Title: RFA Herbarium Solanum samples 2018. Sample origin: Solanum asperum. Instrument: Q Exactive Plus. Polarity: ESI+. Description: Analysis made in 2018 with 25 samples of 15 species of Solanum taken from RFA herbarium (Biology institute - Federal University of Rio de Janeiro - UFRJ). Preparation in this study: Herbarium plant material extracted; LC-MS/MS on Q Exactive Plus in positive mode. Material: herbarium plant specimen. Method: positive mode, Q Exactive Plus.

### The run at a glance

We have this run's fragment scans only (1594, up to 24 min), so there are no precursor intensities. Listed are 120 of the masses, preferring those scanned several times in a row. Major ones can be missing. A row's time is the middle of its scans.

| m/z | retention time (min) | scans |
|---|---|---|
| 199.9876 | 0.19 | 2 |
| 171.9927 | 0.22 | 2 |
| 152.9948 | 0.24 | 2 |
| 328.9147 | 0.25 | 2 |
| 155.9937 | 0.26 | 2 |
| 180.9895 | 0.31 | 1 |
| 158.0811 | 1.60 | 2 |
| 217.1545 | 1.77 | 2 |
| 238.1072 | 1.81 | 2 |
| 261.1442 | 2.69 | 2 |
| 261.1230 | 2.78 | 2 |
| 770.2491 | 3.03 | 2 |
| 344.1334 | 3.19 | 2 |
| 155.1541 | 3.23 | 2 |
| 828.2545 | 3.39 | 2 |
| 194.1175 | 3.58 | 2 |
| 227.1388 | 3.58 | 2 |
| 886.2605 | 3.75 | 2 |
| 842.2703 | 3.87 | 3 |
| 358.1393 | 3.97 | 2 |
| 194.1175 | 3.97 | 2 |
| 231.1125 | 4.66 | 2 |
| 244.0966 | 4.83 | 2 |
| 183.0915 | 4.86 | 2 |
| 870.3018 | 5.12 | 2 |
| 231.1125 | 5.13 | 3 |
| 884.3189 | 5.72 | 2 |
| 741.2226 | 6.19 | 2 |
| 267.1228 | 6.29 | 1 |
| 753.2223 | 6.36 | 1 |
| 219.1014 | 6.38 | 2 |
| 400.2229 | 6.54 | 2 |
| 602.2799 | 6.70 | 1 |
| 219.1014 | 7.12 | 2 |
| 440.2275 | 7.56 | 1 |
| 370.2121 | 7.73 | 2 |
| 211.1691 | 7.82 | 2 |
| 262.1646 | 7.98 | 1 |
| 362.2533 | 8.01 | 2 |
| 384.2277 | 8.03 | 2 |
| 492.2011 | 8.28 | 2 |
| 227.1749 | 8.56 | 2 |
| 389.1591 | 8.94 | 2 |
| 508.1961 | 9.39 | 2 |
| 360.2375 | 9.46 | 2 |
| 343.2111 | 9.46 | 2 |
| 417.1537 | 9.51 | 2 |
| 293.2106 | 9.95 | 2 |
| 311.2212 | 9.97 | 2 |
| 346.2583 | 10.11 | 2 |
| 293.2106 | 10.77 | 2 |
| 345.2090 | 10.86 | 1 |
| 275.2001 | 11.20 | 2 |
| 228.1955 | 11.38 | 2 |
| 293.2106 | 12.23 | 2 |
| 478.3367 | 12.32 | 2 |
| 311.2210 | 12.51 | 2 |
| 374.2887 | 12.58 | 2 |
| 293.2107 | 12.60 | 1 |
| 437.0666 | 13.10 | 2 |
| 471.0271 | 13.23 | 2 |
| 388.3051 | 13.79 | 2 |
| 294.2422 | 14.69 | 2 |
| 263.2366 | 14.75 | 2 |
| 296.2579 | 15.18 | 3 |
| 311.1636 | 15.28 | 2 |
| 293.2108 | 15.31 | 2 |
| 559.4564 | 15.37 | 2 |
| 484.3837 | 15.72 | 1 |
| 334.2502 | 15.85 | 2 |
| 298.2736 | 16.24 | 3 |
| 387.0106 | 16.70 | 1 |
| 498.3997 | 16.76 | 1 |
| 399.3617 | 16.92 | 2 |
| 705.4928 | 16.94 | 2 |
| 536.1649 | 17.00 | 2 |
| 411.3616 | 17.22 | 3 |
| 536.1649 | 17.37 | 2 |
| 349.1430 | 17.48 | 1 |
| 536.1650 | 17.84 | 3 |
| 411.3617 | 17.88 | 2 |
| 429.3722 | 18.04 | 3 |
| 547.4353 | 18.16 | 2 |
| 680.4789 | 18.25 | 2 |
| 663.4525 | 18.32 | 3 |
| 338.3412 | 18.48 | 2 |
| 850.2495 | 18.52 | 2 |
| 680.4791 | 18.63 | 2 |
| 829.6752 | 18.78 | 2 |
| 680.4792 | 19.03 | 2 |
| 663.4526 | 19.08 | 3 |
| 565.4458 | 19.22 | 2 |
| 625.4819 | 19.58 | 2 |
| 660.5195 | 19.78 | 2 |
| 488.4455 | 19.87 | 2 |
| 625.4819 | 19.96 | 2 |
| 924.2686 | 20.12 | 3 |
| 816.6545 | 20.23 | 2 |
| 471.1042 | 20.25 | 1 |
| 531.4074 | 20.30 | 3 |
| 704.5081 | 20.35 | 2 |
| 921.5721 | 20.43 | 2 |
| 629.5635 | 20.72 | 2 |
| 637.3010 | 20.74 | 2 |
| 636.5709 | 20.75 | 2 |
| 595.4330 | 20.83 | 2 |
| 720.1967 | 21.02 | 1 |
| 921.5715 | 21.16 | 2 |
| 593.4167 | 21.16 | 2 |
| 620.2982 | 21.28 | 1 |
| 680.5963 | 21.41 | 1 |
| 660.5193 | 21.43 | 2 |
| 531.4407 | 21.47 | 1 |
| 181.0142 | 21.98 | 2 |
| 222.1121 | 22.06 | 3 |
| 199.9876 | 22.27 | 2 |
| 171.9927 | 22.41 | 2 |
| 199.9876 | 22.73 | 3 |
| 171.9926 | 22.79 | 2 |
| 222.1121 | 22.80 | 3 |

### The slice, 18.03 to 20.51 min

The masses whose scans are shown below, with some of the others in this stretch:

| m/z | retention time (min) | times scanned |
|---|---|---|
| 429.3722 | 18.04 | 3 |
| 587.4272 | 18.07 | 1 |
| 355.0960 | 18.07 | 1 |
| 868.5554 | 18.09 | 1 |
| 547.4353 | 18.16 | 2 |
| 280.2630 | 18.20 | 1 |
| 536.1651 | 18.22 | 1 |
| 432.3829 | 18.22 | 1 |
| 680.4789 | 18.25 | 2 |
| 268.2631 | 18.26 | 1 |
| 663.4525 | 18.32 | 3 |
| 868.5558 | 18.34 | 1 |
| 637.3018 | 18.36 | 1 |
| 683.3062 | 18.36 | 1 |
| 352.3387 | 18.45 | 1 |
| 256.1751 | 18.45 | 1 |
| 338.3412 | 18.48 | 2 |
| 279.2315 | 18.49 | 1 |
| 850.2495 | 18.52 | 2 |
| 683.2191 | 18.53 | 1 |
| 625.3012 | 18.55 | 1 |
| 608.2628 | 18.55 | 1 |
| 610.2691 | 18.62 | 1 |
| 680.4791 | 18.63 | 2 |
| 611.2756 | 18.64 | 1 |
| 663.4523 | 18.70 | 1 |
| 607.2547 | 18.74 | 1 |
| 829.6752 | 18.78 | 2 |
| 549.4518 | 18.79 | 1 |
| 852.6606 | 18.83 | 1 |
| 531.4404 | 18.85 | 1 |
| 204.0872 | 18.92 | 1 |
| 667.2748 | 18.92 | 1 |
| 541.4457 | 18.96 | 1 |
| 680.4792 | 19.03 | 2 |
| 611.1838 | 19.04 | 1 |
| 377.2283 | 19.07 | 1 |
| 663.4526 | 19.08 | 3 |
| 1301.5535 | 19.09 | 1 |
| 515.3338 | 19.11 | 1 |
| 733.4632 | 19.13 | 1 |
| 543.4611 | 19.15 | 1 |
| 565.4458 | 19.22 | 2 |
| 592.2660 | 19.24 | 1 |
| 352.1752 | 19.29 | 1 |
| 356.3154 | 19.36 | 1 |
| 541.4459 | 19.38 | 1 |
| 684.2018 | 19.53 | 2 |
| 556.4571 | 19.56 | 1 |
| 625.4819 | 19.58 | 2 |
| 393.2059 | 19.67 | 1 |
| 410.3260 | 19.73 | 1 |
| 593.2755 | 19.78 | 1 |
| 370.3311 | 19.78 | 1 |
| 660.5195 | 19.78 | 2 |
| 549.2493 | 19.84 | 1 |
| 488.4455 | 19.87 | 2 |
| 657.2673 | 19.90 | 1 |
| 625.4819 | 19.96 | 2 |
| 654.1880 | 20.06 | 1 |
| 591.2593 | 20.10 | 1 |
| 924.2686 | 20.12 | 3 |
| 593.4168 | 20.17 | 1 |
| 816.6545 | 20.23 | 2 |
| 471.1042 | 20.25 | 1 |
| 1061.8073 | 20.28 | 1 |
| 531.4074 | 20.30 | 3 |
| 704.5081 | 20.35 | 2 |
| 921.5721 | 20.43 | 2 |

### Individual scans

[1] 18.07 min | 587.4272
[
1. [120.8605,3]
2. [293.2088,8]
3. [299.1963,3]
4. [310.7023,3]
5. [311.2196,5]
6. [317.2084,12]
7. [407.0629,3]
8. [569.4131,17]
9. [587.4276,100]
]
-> Ion formula probably C34H60NaO6+.

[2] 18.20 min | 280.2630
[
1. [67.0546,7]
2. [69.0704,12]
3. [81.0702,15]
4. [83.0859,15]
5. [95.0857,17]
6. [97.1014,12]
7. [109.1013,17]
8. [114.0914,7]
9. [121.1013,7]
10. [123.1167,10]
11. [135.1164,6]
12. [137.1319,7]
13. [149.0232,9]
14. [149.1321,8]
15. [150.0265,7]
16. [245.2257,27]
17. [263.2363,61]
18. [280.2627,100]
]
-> C18H34NO+; most likely C18H33NO as [M+H]+. No structure assigned. (p = 0.85).
Peak formulas, by exact mass: 67.0546 = C5H7+; 69.0704 = C5H9+; 81.0702 = C6H9+; 83.0859 = C6H11+; 95.0857 = C7H11+; 97.1014 = C7H13+; 109.1013 = C8H13+; 114.0914 = C6H12NO+; 121.1013 = C9H13+; 123.1167 = C9H15+; 135.1164 = C10H15+; 137.1319 = C10H17+; 149.1321 = C11H17+; 245.2257 = C18H29+ (H2O + NH3 lost); 263.2363 = C18H31O+ (NH3 lost); 280.2627 = C18H34NO+ precursor

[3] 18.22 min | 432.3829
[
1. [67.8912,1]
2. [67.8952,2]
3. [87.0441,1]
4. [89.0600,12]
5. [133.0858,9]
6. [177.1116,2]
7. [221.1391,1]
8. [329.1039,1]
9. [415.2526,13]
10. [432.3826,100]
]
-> Composition C28H50NO2+; not identified further. A better scan would help confirm this.

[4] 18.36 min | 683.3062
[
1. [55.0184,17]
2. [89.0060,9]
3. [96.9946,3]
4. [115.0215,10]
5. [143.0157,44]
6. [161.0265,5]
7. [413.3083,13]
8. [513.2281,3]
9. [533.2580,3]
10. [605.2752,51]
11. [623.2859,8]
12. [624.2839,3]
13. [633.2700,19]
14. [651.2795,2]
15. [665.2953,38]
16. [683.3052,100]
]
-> Ion formula probably C38H43N4O8+. (p = 0.57).
Peak formulas, by exact mass: 55.0184 = C3H3O+; 413.3083 = C30H39N+•; 513.2281 = C32H33O6+; 605.2752 = C36H37N4O5+ (C2H6O3 lost); 623.2859 = C36H39N4O6+ (C2H4O2 lost); 633.2700 = C37H37N4O6+; 651.2795 = C37H39N4O7+ (CH4O lost); 665.2953 = C38H41N4O7+ (H2O lost); 683.3052 = C38H43N4O8+ precursor
Chance of each structure for C38H42N4O8 [M+H]+: CCC1=C(C)c2cc3[nH]c(cc4[nH]c(cc5nc(cc1n2)C(CC)=C5C)c(C)c4C(CC(=O)O)C(=O)OC)c(C(CC(=O)O)C(=O)OC)c3C 8%; C=Cc1c(C)c2cc3nc(c(C(=O)C(=O)OC)c4[nH]c(cc5nc(cc1[nH]2)C(C)=C5C(C)O)c(C)c4C(=O)OC)C(CCCC(=O)OC)C3C (in silico) 3%; not listed 89%

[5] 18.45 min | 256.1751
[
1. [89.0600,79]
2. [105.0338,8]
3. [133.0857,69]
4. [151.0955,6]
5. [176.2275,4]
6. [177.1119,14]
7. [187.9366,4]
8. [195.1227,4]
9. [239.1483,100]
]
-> [M+NH4]+ of C10H22O6; probably pentaethylene glycol, OCCOCCOCCOCCOCCO or a near isomer. (p = 0.75). Likely class: Organooxygen compounds.
Peak formulas, by exact mass: 89.0600 = C4H9O2+; 105.0338 = C7H5O+; 133.0857 = C6H13O3+; 151.0955 = C6H15O4+; 177.1119 = C8H17O4+; 195.1227 = C8H19O5+ (C2H7NO lost); 239.1483 = C10H23O6+ (NH3 lost)
Chance of each structure for C10H22O6 [M+NH4]+: pentaethylene glycol, OCCOCCOCCOCCOCCO 45%; not listed 55%

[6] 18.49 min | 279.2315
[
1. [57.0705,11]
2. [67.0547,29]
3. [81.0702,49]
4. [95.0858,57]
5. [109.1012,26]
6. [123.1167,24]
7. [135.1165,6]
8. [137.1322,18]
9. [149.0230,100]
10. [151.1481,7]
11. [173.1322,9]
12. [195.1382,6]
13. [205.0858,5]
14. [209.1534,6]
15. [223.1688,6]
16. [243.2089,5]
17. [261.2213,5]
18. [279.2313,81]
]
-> Composition C18H31O2+; not identified further. (p = 1.00). Likely class: Fatty Acyls.
Peak formulas, by exact mass: 57.0705 = C4H9+; 67.0547 = C5H7+; 81.0702 = C6H9+; 95.0858 = C7H11+; 109.1012 = C8H13+; 123.1167 = C9H15+; 135.1165 = C10H15+; 137.1322 = C10H17+; 151.1481 = C11H19+; 195.1382 = C12H19O2+ (C6H12 lost); 209.1534 = C13H21O2+ (C5H10 lost); 223.1688 = C14H23O2+ (C4H8 lost); 261.2213 = C18H29O+ (H2O lost); 279.2313 = C18H31O2+ precursor

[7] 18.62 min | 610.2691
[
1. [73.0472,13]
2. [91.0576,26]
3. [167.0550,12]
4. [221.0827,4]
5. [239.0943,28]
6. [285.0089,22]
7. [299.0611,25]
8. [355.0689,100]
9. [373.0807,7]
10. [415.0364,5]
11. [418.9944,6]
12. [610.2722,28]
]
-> Likely siloxane background ion. (p = 0.95)

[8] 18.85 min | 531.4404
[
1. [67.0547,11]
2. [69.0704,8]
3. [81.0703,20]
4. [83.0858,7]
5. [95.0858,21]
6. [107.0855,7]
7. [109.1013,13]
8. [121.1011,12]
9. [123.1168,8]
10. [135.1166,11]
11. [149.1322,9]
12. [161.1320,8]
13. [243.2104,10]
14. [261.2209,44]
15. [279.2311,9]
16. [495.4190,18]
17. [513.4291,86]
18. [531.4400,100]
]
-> Composition C34H59O4+; not identified further. (p = 0.94).
Peak formulas, by exact mass: 67.0547 = C5H7+; 69.0704 = C5H9+; 81.0703 = C6H9+; 83.0858 = C6H11+; 95.0858 = C7H11+; 107.0855 = C8H11+; 109.1013 = C8H13+; 121.1011 = C9H13+; 123.1168 = C9H15+; 135.1166 = C10H15+; 149.1322 = C11H17+; 161.1320 = C12H17+; 243.2104 = C18H27+; 261.2209 = C18H29O+; 279.2311 = C18H31O2+; 495.4190 = C34H55O2+ (2 H2O lost); 513.4291 = C34H57O3+ (H2O lost); 531.4400 = C34H59O4+ precursor

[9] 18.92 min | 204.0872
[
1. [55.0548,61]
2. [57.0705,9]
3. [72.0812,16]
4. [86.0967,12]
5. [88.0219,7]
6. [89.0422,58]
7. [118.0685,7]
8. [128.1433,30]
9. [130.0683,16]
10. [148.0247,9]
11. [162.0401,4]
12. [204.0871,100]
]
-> Composition C9H18NS2+; not identified further. (p = 0.94).
Peak formulas, by exact mass: 55.0548 = C4H7+; 57.0705 = C4H9+; 72.0812 = C4H10N+; 86.0967 = C5H12N+; 88.0219 = C3H6NS+; 89.0422 = C4H9S+; 118.0685 = C5H12NS+ (C4H6S lost); 128.1433 = C8H18N+ (CS2 lost); 130.0683 = C6H12NS+ (C3H6S lost); 148.0247 = C5H10NS2+ (C4H8 lost); 162.0401 = C6H12NS2+ (C3H6 lost); 204.0871 = C9H18NS2+ precursor

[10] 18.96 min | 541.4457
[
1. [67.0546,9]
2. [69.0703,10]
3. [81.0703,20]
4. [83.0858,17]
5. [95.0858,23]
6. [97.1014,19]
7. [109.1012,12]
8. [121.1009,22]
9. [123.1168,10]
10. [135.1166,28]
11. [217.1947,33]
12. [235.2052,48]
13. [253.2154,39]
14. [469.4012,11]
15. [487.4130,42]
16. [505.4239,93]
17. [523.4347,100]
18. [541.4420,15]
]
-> Composition C32H61O6+; not identified further. (p = 0.94).
Peak formulas, by exact mass: 67.0546 = C5H7+; 69.0703 = C5H9+; 81.0703 = C6H9+; 83.0858 = C6H11+; 95.0858 = C7H11+; 97.1014 = C7H13+; 109.1012 = C8H13+; 121.1009 = C9H13+; 123.1168 = C9H15+; 135.1166 = C10H15+; 217.1947 = C16H25+; 235.2052 = C16H27O+; 253.2154 = C16H29O2+; 487.4130 = C32H55O3+ (3 H2O lost); 505.4239 = C32H57O4+ (2 H2O lost); 523.4347 = C32H59O5+ (H2O lost); 541.4420 = C32H61O6+ precursor

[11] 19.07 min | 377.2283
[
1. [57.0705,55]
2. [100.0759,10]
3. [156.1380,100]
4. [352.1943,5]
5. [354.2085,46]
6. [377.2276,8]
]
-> Small ions: 156.1380 C9H18NO+, 100.0759 C5H10NO+.

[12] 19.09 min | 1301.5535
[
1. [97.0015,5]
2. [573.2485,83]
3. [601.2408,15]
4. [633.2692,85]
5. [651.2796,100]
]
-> Composition C74H77N8O14+; not identified further. Another ion of the same compound would help confirm this. Much of the strong signal is not assigned to this ion.

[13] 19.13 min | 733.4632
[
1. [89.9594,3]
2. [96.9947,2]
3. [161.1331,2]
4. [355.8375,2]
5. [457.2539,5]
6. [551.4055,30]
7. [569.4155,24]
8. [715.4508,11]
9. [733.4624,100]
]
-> Not annotated.

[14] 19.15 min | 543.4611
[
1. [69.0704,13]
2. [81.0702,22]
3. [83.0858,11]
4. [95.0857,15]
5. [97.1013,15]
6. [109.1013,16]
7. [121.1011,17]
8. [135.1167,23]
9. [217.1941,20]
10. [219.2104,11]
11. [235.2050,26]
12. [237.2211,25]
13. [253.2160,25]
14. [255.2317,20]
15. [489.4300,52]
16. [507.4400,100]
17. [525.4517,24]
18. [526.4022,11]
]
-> C32H63O6+; most likely C32H62O6 as [M+H]+. No structure assigned. (p = 0.96).
Peak formulas, by exact mass: 69.0704 = C5H9+; 81.0702 = C6H9+; 83.0858 = C6H11+; 95.0857 = C7H11+; 97.1013 = C7H13+; 109.1013 = C8H13+; 121.1011 = C9H13+; 135.1167 = C10H15+; 217.1941 = C16H25+; 219.2104 = C16H27+; 235.2050 = C16H27O+; 237.2211 = C16H29O+; 253.2160 = C16H29O2+; 255.2317 = C16H31O2+; 489.4300 = C32H57O3+ (3 H2O lost); 507.4400 = C32H59O4+ (2 H2O lost); 525.4517 = C32H61O5+ (H2O lost)

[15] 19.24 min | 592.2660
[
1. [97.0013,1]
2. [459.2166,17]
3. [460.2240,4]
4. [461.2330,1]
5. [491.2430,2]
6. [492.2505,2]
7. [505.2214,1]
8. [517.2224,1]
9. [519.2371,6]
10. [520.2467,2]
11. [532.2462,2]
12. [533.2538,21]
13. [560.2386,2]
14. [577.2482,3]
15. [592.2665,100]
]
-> Formula candidates: C30H43NO9P+ 0.38. Mass differences fit C2H4O2 to 532.2462, C5H8O4 to 460.2240.

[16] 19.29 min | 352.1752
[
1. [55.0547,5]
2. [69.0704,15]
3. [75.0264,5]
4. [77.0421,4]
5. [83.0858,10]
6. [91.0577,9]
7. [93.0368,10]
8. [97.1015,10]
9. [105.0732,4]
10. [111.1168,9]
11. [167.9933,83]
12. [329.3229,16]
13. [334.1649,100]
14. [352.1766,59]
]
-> C19H30NOS2+; most likely C19H29NOS2 as [M+H]+. No structure assigned. (p = 0.92).
Peak formulas, by exact mass: 55.0547 = C4H7+; 69.0704 = C5H9+; 75.0264 = C3H7S+; 77.0421 = C3H9S+; 83.0858 = C6H11+; 91.0577 = C4H11S+; 93.0368 = C3H9OS+; 97.1015 = C7H13+; 105.0732 = C5H13S+; 111.1168 = C8H15+; 167.9933 = C7H6NS2+; 334.1649 = C19H28NS2+ (H2O lost); 352.1766 = C19H30NOS2+ precursor
Chance of each structure for C19H29NOS2 [M+H]+: 1-(1,3-benzothiazol-2-ylsulfanyl)dodecan-2-ol, CCCCCCCCCCC(O)CSc1nc2ccccc2s1 47%; CCCCCCCCCC(C)(O)CSc1nc2ccccc2s1 (in silico) 3%; not listed 50%

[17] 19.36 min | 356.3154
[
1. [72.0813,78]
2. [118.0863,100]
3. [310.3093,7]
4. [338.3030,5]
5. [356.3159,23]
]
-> C21H42NO3+; most likely C21H41NO3 as [M+H]+. No structure assigned. (p = 0.99). Likely class: Carboxylic acids and derivatives.
Peak formulas, by exact mass: 72.0813 = C4H10N+; 118.0863 = C5H12NO2+; 310.3093 = C20H40NO+ (CH2O2 lost); 356.3159 = C21H42NO3+ precursor

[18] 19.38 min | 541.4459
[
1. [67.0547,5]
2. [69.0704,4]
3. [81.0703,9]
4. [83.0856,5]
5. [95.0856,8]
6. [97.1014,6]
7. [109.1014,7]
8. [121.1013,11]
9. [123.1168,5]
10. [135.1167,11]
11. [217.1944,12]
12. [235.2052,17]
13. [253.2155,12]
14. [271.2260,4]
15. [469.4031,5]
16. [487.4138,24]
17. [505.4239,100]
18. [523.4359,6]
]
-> C32H61O6+; most likely C32H60O6 as [M+H]+. No structure assigned. (p = 0.76).
Peak formulas, by exact mass: 67.0547 = C5H7+; 69.0704 = C5H9+; 81.0703 = C6H9+; 83.0856 = C6H11+; 95.0856 = C7H11+; 97.1014 = C7H13+; 109.1014 = C8H13+; 121.1013 = C9H13+; 123.1168 = C9H15+; 135.1167 = C10H15+; 217.1944 = C16H25+; 235.2052 = C16H27O+; 253.2155 = C16H29O2+; 271.2260 = C16H31O3+; 469.4031 = C32H53O2+; 487.4138 = C32H55O3+ (3 H2O lost); 505.4239 = C32H57O4+ (2 H2O lost); 523.4359 = C32H59O5+ (H2O lost)

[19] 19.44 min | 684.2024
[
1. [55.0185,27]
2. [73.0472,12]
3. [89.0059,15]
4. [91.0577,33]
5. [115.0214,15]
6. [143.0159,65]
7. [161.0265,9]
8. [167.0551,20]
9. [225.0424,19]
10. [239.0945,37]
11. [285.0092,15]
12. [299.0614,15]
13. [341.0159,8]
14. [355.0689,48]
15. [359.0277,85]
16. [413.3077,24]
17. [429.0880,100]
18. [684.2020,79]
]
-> Likely siloxane background ion. A better scan would help confirm this. (p = 0.93)

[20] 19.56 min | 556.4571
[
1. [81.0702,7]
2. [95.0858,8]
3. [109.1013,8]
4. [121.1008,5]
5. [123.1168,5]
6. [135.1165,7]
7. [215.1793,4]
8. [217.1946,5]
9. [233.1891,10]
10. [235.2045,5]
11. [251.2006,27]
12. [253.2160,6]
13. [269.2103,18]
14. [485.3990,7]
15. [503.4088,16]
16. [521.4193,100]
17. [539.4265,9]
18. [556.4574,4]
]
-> C32H62NO6+; most likely C32H58O6 as [M+NH4]+. No structure assigned. (p = 0.98).
Peak formulas, by exact mass: 81.0702 = C6H9+; 95.0858 = C7H11+; 109.1013 = C8H13+; 121.1008 = C9H13+; 123.1168 = C9H15+; 135.1165 = C10H15+; 215.1793 = C16H23+; 217.1946 = C16H25+; 233.1891 = C16H25O+; 235.2045 = C16H27O+; 251.2006 = C16H27O2+; 253.2160 = C16H29O2+; 269.2103 = C16H29O3+; 485.3990 = C32H53O3+; 503.4088 = C32H55O4+ (2 H2O + NH3 lost); 521.4193 = C32H57O5+ (H2O + NH3 lost); 556.4574 = C32H62NO6+ precursor

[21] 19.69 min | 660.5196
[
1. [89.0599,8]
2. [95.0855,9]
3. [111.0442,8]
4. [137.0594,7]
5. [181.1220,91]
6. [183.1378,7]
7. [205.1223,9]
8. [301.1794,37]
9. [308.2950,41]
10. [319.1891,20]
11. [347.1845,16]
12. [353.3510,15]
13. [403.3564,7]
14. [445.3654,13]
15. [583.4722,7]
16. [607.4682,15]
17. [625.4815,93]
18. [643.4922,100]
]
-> Composition C40H70NO6+; not identified further. (p = 0.93).
Peak formulas, by exact mass: 95.0855 = C7H11+; 111.0442 = C6H7O2+; 137.0594 = C8H9O2+; 181.1220 = C11H17O2+; 183.1378 = C11H19O2+; 205.1223 = C13H17O2+; 301.1794 = C19H25O3+; 308.2950 = C20H38NO+; 347.1845 = C20H27O5+; 403.3564 = C27H47O2+; 583.4722 = C38H63O4+ (C2H7NO2 lost); 625.4815 = C40H65O5+ (H2O + NH3 lost); 643.4922 = C40H67O6+ (NH3 lost)

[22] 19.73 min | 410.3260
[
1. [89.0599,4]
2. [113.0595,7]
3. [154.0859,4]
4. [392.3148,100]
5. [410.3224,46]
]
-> Composition C24H44NO4+; not identified further. (p = 0.99).
Peak formulas, by exact mass: 113.0595 = C6H9O2+; 154.0859 = C8H12NO2+; 392.3148 = C24H42NO3+ (H2O lost); 410.3224 = C24H44NO4+ precursor

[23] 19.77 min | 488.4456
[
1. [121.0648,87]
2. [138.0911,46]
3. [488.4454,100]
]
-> N-Tetracosanoyltyramine, C32H57NO2, [M+H]+, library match (level 2). SMILES CCCCCCCCCCCCCCCCCCCCCCCC(=O)NCCc1ccc(O)cc1 Chain isomers are possible. (Benzenoids > Phenols).
Peak formulas, by exact mass: 121.0648 = C8H9O+; 138.0911 = C8H12NO+; 488.4454 = C32H58NO2+ precursor

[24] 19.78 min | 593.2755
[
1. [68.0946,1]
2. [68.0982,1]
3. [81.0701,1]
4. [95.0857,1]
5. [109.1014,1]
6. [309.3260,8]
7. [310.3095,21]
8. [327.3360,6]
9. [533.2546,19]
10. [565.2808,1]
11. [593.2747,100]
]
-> Formula candidates: C22H45N2O16+ 0.62. If C22H45N2O16+: fragments: 565.2808 C21H45N2O15+, 533.2546 C20H41N2O14+, 109.1014 C8H13+, 95.0857 C7H11+, 81.0701 C6H9+. Mass differences fit C2H4O2 to 533.2546.

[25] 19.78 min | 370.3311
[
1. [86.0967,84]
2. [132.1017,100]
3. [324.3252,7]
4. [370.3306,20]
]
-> C22H44NO3+; most likely C22H43NO3 as [M+H]+. No structure assigned. (p = 1.00). Likely class: Carboxylic acids and derivatives.
Peak formulas, by exact mass: 86.0967 = C5H12N+; 132.1017 = C6H14NO2+; 324.3252 = C21H42NO+ (CH2O2 lost); 370.3306 = C22H44NO3+ precursor

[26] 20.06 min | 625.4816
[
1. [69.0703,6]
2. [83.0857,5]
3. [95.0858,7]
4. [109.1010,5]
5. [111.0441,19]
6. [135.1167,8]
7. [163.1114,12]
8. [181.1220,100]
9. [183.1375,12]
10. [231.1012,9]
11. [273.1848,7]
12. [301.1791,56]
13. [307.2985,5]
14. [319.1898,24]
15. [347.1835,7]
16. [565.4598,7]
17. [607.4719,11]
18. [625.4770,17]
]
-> Ion formula probably C40H65O5+. (p = 0.78).
Peak formulas, by exact mass: 69.0703 = C5H9+; 83.0857 = C6H11+; 95.0858 = C7H11+; 109.1010 = C8H13+; 111.0441 = C6H7O2+; 135.1167 = C10H15+; 163.1114 = C11H15O+; 181.1220 = C11H17O2+; 183.1375 = C11H19O2+; 231.1012 = C14H15O3+; 273.1848 = C18H25O2+; 301.1791 = C19H25O3+; 307.2985 = C21H39O+; 319.1898 = C19H27O4+; 565.4598 = C38H61O3+ (C2H4O2 lost); 607.4719 = C40H63O4+ (H2O lost); 625.4770 = C40H65O5+ precursor

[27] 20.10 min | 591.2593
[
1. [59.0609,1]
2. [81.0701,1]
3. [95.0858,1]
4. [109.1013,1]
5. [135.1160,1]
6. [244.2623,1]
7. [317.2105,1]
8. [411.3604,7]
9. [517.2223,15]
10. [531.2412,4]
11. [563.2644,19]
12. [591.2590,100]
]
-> Ion formula probably C35H35N4O5+. (p = 0.55).
Peak formulas, by exact mass: 59.0609 = C2H7N2+; 81.0701 = C6H9+; 95.0858 = C7H11+; 109.1013 = C8H13+; 135.1160 = C10H15+; 517.2223 = C32H29N4O3+ (C3H6O2 lost); 563.2644 = C34H35N4O4+ (CO lost); 591.2590 = C35H35N4O5+ precursor

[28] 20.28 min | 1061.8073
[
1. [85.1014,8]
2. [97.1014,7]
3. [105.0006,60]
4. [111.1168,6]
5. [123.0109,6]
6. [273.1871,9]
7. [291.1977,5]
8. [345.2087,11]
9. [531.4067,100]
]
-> Ion formula probably C60H117O10S2+. Much of the strong signal is not assigned to this ion.

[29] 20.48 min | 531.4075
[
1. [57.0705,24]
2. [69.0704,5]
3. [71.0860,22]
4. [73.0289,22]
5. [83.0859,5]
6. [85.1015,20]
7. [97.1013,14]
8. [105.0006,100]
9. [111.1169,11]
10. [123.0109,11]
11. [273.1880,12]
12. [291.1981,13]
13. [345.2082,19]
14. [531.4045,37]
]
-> Level 3: C30H58O5S | [M+H]+ | CCCCCCCCCCCCOC(=O)CCSCCC(=O)OCCCCCCC(O)CCCCC or isomer The spectrum does not place double bonds or branches. Compound class: Organic acids and derivatives > Carboxylic acids and derivatives.
Peak formulas, by exact mass: 71.0860 = C5H11+; 73.0289 = C3H5O2+; 83.0859 = C6H11+; 85.1015 = C6H13+; 97.1013 = C7H13+; 105.0006 = C3H5O2S+; 111.1169 = C8H15+; 123.0109 = C3H7O3S+; 273.1880 = C15H29O2S+; 291.1981 = C15H31O3S+; 345.2082 = C18H33O4S+; 531.4045 = C30H59O5S+ precursor

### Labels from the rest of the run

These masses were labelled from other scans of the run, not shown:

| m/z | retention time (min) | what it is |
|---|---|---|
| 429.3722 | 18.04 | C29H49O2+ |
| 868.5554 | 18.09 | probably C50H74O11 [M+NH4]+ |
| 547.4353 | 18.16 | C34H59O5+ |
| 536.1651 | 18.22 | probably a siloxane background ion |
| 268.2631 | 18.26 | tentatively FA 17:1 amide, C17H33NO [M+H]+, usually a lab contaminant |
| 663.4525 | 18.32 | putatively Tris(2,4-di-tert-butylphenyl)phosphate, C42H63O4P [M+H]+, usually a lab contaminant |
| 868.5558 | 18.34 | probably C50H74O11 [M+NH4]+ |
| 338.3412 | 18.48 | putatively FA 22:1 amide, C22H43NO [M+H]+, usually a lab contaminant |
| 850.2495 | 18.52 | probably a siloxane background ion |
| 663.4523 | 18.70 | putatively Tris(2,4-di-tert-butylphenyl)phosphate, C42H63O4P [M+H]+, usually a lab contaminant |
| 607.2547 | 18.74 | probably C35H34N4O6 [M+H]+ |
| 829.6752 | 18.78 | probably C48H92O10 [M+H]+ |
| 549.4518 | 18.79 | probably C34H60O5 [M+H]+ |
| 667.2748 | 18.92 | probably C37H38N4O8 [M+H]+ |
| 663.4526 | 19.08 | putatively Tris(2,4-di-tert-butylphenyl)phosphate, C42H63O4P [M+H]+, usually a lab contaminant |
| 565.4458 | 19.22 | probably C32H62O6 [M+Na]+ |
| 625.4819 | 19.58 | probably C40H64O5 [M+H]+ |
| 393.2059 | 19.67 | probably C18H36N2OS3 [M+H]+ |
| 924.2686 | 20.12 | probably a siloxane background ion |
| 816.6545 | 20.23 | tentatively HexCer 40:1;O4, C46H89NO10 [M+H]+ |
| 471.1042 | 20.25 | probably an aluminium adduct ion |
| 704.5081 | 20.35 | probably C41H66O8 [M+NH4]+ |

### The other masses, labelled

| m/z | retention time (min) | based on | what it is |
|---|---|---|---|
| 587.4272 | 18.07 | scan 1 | tentatively C34H60NaO6+ |
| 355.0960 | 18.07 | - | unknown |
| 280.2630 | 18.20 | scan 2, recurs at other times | probably C18H33NO [M+H]+ (perhaps background, or a peak's tail) |
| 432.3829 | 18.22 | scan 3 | probably C28H50NO2+ |
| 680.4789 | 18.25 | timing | probably [M+NH4]+ of the molecule that gives 663.4525 (putatively Tris(2,4-di-tert-butylphenyl)phosphate), usually a lab contaminant |
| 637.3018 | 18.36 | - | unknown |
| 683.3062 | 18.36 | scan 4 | tentatively C38H43N4O8+ |
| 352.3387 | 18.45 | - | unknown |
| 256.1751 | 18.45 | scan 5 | likely pentaethylene glycol or an isomer, C10H22O6 [M+NH4]+, usually a lab contaminant |
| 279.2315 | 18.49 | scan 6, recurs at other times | C18H31O2+ (perhaps background, or a peak's tail) |
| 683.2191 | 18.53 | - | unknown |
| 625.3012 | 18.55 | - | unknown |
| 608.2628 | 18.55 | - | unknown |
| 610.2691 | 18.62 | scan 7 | probably a siloxane background ion |
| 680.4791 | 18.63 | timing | probably [M+NH4]+ of the molecule that gives 663.4523 (putatively Tris(2,4-di-tert-butylphenyl)phosphate), usually a lab contaminant |
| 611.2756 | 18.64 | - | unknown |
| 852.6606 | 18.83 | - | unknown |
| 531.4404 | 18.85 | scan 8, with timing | probably [M+H-H2O]+ of the molecule that gives 549.4518 (C34H60O5) |
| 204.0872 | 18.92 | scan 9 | C9H18NS2+ |
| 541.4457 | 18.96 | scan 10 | C32H61O6+ |
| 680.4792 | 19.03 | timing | probably [M+NH4]+ of the molecule that gives 663.4526 (putatively Tris(2,4-di-tert-butylphenyl)phosphate), usually a lab contaminant |
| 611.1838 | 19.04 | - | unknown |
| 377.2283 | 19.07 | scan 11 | unknown |
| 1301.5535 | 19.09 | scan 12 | probably C74H77N8O14+ (the spectrum may be mixed) |
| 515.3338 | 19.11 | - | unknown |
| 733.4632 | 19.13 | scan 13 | unknown |
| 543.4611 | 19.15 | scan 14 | probably C32H62O6 [M+H]+ |
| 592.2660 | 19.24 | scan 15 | unknown |
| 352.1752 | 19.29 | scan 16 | probably C19H29NOS2 [M+H]+ |
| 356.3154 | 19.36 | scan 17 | probably C21H41NO3 [M+H]+ |
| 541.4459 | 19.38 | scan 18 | probably C32H60O6 [M+H]+ |
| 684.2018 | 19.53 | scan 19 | probably a siloxane background ion |
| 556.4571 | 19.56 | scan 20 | probably C32H58O6 [M+NH4]+ |
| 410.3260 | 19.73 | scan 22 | C24H44NO4+ |
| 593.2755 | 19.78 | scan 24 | unknown |
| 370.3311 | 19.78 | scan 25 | probably C22H43NO3 [M+H]+ |
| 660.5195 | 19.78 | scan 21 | C40H70NO6+ |
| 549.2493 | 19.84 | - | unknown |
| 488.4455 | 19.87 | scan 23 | putatively N-Tetracosanoyltyramine or an isomer, C32H57NO2 [M+H]+ |
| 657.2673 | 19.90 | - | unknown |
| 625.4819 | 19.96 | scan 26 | tentatively C40H65O5+ |
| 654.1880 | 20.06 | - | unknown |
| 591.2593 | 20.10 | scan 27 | tentatively C35H35N4O5+ |
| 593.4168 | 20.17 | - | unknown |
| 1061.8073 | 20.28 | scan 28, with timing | probably [2M+H]+ of the molecule that gives 531.4074 (tentatively CCCCCCCCCCCCOC(=O)CCSCCC(=O)OCCCCCCC(O)CCCCC or an isomer), usually a lab contaminant |
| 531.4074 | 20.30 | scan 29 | tentatively CCCCCCCCCCCCOC(=O)CCSCCC(=O)OCCCCCCC(O)CCCCC or an isomer, C30H58O5S [M+H]+, usually a lab contaminant |
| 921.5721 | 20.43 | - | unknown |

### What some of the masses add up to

- At 18.32 min, 2 masses probably come from one molecule, putatively Tris(2,4-di-tert-butylphenyl)phosphate (C42H63O4P), usually a lab contaminant: 663.4525 [M+H]+ and 680.4789 [M+NH4]+.
- At 18.70 min, 2 masses probably come from one molecule, putatively Tris(2,4-di-tert-butylphenyl)phosphate (C42H63O4P), usually a lab contaminant: 663.4523 [M+H]+ and 680.4791 [M+NH4]+.
- At 18.79 min, 2 masses probably come from one molecule, C34H60O5: 549.4518 [M+H]+ and 531.4404 [M+H-H2O]+.
- At 19.08 min, 2 masses probably come from one molecule, putatively Tris(2,4-di-tert-butylphenyl)phosphate (C42H63O4P), usually a lab contaminant: 663.4526 [M+H]+ and 680.4792 [M+NH4]+.
- At 20.30 min, 2 masses probably come from one molecule, tentatively CCCCCCCCCCCCOC(=O)CCSCCC(=O)OCCCCCCC(O)CCCCC or an isomer (C30H58O5S), usually a lab contaminant: 531.4074 [M+H]+ and 1061.8073 [2M+H]+.